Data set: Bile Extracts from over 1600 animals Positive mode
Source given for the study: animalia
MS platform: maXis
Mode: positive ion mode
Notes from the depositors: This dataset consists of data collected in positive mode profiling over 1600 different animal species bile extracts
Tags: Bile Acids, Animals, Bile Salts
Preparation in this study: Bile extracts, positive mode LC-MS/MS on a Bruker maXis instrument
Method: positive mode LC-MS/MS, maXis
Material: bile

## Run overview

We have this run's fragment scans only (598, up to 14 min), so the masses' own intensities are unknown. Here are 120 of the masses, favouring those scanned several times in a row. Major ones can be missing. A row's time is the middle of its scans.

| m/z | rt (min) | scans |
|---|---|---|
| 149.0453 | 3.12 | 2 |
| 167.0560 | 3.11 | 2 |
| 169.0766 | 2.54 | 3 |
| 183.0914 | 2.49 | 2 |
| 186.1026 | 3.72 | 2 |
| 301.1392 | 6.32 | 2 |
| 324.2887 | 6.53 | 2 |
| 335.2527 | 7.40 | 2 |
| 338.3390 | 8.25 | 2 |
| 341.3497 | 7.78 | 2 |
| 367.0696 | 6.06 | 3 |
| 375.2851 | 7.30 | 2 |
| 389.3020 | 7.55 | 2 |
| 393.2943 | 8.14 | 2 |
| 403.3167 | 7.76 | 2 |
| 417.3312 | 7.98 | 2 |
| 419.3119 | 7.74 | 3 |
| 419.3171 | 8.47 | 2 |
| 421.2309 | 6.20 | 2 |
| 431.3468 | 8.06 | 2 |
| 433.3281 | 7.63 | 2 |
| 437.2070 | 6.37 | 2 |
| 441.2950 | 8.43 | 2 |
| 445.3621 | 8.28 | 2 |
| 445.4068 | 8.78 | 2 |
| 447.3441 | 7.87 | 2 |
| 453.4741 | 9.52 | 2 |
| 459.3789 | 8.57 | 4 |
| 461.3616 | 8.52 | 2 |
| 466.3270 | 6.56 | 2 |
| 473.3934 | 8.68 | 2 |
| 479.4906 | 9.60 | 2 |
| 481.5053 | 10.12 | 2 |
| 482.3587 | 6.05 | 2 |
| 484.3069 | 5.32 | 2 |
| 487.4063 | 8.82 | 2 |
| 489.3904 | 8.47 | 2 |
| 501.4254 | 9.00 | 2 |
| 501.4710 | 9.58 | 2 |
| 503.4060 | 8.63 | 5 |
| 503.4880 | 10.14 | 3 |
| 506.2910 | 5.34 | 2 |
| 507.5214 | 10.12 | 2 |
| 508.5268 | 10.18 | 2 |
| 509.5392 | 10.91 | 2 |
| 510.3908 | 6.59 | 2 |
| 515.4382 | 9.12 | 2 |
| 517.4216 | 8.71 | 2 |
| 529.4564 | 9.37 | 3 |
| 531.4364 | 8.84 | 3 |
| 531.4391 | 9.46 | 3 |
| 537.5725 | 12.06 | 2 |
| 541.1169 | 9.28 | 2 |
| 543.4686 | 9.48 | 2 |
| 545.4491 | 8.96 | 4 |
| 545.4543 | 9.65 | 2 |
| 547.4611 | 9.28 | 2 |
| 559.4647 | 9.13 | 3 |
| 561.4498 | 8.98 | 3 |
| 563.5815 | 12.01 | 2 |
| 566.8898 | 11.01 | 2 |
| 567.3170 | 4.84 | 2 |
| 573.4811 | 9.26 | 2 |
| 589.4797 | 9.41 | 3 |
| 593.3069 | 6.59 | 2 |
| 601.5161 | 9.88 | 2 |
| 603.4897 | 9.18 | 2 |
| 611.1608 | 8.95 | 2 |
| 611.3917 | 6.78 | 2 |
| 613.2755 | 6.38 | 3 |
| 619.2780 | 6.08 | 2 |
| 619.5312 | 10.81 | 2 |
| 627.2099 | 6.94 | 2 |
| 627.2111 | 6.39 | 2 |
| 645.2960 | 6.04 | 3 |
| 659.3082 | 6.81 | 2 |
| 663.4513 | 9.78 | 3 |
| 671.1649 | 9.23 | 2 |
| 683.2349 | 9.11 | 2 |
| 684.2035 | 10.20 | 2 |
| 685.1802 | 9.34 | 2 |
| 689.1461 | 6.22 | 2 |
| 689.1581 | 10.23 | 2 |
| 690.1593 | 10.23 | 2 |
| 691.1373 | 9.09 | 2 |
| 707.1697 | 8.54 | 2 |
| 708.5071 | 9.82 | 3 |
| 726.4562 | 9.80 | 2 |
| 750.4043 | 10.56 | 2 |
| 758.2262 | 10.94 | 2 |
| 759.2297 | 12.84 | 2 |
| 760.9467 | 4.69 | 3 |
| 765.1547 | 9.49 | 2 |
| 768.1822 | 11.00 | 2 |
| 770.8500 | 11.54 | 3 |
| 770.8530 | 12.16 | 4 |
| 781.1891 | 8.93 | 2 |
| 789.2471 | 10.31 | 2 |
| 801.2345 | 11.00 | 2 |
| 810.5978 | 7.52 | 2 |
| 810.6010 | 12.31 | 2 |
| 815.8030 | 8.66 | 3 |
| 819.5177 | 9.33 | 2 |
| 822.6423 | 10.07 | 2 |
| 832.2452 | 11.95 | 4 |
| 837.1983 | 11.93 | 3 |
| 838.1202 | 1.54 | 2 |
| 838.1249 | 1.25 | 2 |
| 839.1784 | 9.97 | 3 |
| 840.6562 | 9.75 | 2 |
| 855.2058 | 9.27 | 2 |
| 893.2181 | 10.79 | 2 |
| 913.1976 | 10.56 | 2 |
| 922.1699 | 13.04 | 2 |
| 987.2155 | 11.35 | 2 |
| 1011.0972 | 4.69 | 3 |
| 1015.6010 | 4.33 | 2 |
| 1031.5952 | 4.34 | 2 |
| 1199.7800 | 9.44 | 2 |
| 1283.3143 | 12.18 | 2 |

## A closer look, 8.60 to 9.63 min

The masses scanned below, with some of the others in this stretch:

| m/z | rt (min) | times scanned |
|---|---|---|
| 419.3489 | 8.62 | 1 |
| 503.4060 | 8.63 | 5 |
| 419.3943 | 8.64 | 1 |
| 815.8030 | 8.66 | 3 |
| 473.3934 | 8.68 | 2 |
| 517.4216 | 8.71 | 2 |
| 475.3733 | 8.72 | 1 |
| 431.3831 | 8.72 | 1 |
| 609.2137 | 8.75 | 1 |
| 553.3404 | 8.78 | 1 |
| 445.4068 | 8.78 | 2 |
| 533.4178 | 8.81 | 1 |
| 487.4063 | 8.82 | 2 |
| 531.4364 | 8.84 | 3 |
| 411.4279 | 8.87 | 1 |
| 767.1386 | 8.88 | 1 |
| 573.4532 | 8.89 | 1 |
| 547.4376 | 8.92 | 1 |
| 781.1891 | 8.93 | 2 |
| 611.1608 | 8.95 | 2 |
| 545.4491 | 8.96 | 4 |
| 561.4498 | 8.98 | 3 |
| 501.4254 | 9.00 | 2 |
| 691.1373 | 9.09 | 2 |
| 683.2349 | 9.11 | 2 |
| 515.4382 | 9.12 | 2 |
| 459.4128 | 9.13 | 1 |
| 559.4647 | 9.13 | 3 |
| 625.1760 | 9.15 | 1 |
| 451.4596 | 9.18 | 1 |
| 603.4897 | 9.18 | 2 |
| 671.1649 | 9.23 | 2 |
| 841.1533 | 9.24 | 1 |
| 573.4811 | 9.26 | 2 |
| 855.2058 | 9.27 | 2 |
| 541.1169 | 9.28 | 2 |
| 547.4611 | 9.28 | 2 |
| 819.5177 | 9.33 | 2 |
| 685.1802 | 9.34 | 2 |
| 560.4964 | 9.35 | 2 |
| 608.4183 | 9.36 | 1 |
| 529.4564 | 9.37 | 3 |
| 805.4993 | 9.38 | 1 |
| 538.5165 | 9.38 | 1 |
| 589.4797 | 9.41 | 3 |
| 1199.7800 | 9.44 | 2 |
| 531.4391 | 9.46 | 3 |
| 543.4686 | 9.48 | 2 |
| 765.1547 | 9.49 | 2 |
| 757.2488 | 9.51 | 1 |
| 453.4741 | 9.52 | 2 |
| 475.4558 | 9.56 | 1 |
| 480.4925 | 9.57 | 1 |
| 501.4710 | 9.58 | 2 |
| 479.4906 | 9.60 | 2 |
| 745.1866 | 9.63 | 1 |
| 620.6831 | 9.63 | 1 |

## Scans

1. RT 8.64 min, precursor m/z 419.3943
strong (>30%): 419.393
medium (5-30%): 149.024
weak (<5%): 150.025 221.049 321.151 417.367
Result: The ion is C25H52N2NaO+. This ion alone may not settle the call.

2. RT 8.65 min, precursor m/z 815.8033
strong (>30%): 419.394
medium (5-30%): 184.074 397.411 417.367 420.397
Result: Best ion formula, uncertain: C50H104N4NaO2+. This ion alone may not settle the call.
Assigned peaks: 419.394: C25H52N2NaO+; 417.367: C26H50NaO2+; 397.411: C25H53N2O+

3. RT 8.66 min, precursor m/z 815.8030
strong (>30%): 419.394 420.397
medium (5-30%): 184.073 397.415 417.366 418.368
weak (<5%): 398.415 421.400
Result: Best ion formula, uncertain: C50H104N4NaO2+. This ion alone may not settle the call.
Assigned peaks: 419.394: C25H52N2NaO+; 417.366: C26H50NaO2+; 397.415: C25H53N2O+

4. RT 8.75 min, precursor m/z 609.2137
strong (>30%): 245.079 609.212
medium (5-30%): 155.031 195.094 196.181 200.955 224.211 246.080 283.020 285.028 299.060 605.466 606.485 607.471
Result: Reads as siloxane background ion. A better scan would help confirm this.

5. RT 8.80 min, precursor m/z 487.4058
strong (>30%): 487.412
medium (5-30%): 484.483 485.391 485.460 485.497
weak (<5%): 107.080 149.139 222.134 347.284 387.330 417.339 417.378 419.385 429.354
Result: Fragments with one fitting formula: 149.139 C5H17N4O+, 107.080 C3H11N2O2+. Formula: undetermined. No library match.

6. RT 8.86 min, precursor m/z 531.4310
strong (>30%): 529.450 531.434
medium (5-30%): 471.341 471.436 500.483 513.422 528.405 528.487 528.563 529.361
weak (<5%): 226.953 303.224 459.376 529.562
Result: Mass differences fit H2O to 513.422. Formula: undetermined. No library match.

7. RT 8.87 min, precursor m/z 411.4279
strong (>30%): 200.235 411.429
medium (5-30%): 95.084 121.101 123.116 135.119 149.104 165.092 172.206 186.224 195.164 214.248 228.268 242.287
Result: Fragments with one fitting formula: 172.206 C11H26N+, 121.101 C9H13+. Formula: undetermined. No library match.

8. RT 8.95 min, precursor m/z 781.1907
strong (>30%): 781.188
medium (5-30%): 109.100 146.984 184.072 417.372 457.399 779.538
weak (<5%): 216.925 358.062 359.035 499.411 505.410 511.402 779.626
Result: Reads as siloxane background ion. A better scan would help confirm this.

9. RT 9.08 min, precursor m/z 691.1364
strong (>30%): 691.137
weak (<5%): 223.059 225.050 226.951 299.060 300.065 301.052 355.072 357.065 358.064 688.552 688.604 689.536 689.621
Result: Reads as inorganic or metal-containing ion. A better scan would help confirm this.

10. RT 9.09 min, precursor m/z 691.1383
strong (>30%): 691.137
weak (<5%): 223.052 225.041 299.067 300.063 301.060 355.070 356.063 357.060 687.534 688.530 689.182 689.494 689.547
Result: Reads as inorganic or metal-containing ion. A better scan would help confirm this.

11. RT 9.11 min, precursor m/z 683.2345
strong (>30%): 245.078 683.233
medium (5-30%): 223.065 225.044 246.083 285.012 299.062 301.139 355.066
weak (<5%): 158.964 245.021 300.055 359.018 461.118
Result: Reads as siloxane background ion. A better scan would help confirm this.

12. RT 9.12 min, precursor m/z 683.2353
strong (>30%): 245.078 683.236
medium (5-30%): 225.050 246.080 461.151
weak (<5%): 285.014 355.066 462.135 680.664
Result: Reads as siloxane background ion. A better scan would help confirm this.

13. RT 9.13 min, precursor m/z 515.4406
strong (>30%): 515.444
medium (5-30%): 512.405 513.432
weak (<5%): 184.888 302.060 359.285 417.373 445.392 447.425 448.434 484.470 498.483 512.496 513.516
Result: The ion is C32H60NaO3+. This ion alone may not settle the call.

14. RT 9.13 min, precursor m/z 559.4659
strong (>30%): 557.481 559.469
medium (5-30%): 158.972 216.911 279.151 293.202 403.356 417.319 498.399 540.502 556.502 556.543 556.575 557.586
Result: Best ion formula, uncertain: C34H64NaO4+. This ion alone may not settle the call.

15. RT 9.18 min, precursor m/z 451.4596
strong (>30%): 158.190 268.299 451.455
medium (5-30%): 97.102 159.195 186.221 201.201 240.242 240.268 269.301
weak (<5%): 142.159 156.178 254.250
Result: Tentative formulas, best first: C29H59N2O+, score 0.59. If right, neutral C29H58N2O, [M+H]+. If C29H59N2O+: fragments: 268.299 C18H38N+, 240.268 C16H34N+, 186.221 C12H28N+, 158.190 C10H24N+, 142.159 C9H20N+, 97.102 C7H13+. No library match.

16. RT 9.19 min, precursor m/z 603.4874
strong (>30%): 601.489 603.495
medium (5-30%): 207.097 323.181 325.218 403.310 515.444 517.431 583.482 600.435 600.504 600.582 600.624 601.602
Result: Best ion formula, uncertain: C36H68NaO5+. A better scan would help confirm this.

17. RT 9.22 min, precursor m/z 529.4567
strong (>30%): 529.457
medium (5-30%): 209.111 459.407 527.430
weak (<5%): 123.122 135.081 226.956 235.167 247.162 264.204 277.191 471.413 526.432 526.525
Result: The ion is C33H62NaO3+. This ion alone may not settle the call.

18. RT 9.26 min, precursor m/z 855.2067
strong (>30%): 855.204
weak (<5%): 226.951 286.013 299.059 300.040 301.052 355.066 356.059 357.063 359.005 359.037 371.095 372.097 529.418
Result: Best ion formula, uncertain: C42H40NaO18+. A better scan would help confirm this.
Assigned peaks: 855.204: precursor; 301.052: C10H14NaO9+

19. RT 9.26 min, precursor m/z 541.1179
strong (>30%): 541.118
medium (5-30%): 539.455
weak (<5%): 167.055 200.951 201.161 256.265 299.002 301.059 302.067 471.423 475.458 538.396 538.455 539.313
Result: Reads as siloxane background ion. A better scan would help confirm this.

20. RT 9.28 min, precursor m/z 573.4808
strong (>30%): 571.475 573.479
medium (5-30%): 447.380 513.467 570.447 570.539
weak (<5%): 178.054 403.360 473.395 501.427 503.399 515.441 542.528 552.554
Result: Tentative formulas, best first: C37H65O4+, score 0.11. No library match.

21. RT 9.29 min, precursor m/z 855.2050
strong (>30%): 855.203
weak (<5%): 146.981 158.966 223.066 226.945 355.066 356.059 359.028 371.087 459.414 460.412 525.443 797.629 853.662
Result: Best ion formula, uncertain: C42H40NaO18+. A better scan would help confirm this.

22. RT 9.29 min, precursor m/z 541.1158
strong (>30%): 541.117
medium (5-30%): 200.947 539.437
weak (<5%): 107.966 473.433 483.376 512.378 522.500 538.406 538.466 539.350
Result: Reads as siloxane background ion. A better scan would help confirm this.

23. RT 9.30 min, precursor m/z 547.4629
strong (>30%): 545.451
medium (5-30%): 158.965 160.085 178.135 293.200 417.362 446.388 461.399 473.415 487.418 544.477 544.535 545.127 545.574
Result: Tentative formulas, best first: C30H63N2O6+, score 0.09. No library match.

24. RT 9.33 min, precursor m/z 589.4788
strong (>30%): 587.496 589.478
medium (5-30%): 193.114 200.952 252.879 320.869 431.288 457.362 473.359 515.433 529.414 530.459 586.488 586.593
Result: Best ion formula, uncertain: C35H66NaO5+. A better scan would help confirm this.

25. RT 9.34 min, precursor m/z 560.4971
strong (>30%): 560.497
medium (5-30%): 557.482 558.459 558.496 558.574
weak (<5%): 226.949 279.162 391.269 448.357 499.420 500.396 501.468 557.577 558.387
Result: Best ion formula, uncertain: C36H66NO3+. A better scan would help confirm this.

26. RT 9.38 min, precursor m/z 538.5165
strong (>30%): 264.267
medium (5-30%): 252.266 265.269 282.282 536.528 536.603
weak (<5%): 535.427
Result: Level 3: Cer 18:1;O2/16:0 | C34H67NO3 | [M+H]+.
Assigned peaks: 264.267: C18H34N+; 252.266: C17H34N+

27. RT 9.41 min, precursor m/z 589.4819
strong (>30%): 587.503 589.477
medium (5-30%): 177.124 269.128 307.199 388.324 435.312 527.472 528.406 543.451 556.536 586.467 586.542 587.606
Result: Best ion formula, uncertain: C35H66NaO5+. A better scan would help confirm this. Much of the strong signal is not assigned to this ion.

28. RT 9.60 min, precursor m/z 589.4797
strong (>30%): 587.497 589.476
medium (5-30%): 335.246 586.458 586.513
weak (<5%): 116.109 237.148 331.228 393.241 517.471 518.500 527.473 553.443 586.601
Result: Best ion formula, uncertain: C35H66NaO5+. A better scan would help confirm this.

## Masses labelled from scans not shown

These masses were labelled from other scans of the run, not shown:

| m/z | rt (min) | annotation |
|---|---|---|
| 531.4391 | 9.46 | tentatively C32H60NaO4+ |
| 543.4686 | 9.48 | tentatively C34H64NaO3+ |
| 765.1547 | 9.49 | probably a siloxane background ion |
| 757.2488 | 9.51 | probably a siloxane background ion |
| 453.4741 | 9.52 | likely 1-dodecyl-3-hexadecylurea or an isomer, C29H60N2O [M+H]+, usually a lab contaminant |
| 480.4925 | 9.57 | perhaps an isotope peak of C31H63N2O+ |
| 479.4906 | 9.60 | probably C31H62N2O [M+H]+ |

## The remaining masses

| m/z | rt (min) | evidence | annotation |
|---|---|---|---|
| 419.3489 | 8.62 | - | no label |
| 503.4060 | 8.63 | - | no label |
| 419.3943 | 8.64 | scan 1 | probably C25H52N2NaO+ |
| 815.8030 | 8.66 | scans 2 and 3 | tentatively C50H104N4NaO2+ |
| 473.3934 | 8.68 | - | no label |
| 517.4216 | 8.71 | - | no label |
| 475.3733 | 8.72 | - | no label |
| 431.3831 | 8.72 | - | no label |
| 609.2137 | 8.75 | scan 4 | probably a siloxane background ion |
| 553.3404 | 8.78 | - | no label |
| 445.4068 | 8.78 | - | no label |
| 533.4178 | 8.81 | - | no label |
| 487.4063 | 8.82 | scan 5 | no label |
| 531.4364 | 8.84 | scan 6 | no label |
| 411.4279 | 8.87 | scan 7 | no label |
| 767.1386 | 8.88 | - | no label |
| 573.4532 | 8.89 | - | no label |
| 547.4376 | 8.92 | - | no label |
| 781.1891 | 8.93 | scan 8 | probably a siloxane background ion |
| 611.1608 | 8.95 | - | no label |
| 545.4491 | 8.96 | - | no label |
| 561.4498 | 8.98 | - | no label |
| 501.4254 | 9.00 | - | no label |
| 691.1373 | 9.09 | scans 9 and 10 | probably an inorganic or metal-containing ion |
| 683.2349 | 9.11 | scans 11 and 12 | probably a siloxane background ion |
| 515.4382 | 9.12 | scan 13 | probably C32H60NaO3+ |
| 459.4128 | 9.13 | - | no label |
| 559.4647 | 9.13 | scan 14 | tentatively C34H64NaO4+ |
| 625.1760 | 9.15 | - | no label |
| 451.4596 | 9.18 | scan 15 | no label |
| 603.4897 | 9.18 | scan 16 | tentatively C36H68NaO5+ |
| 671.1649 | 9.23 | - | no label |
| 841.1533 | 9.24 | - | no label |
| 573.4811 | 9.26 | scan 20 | no label |
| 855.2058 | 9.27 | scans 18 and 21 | tentatively C42H40NaO18+ |
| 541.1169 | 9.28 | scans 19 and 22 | probably a siloxane background ion |
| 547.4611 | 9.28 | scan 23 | no label |
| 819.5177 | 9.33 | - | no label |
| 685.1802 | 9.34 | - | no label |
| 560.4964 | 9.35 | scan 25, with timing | tentatively C36H66NO3+, though it may just be [M+Na]+ of the molecule that gives 538.5165 (Cer 18:1;O2/16:0) |
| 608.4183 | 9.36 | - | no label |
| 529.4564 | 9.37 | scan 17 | probably C33H62NaO3+ |
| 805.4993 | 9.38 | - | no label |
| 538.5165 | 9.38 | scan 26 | Cer 18:1;O2/16:0, C34H67NO3 [M+H]+ |
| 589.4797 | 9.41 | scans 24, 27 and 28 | tentatively C35H66NaO5+ |
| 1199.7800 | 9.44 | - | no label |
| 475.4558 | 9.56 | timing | probably [M+Na]+ of the molecule that gives 453.4741 (likely 1-dodecyl-3-hexadecylurea or an isomer), usually a lab contaminant |
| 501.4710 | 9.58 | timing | probably [M+Na]+ of the molecule that gives 479.4906 (C31H62N2O) |
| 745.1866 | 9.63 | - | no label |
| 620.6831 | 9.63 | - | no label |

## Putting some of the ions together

- At 9.52 min, 2 masses probably come from one molecule, likely 1-dodecyl-3-hexadecylurea or an isomer (C29H60N2O), usually a lab contaminant: 453.4741 [M+H]+ and 475.4558 [M+Na]+.
- At 9.60 min, 2 masses probably come from one molecule, C31H62N2O: 479.4906 [M+H]+ and 501.4710 [M+Na]+.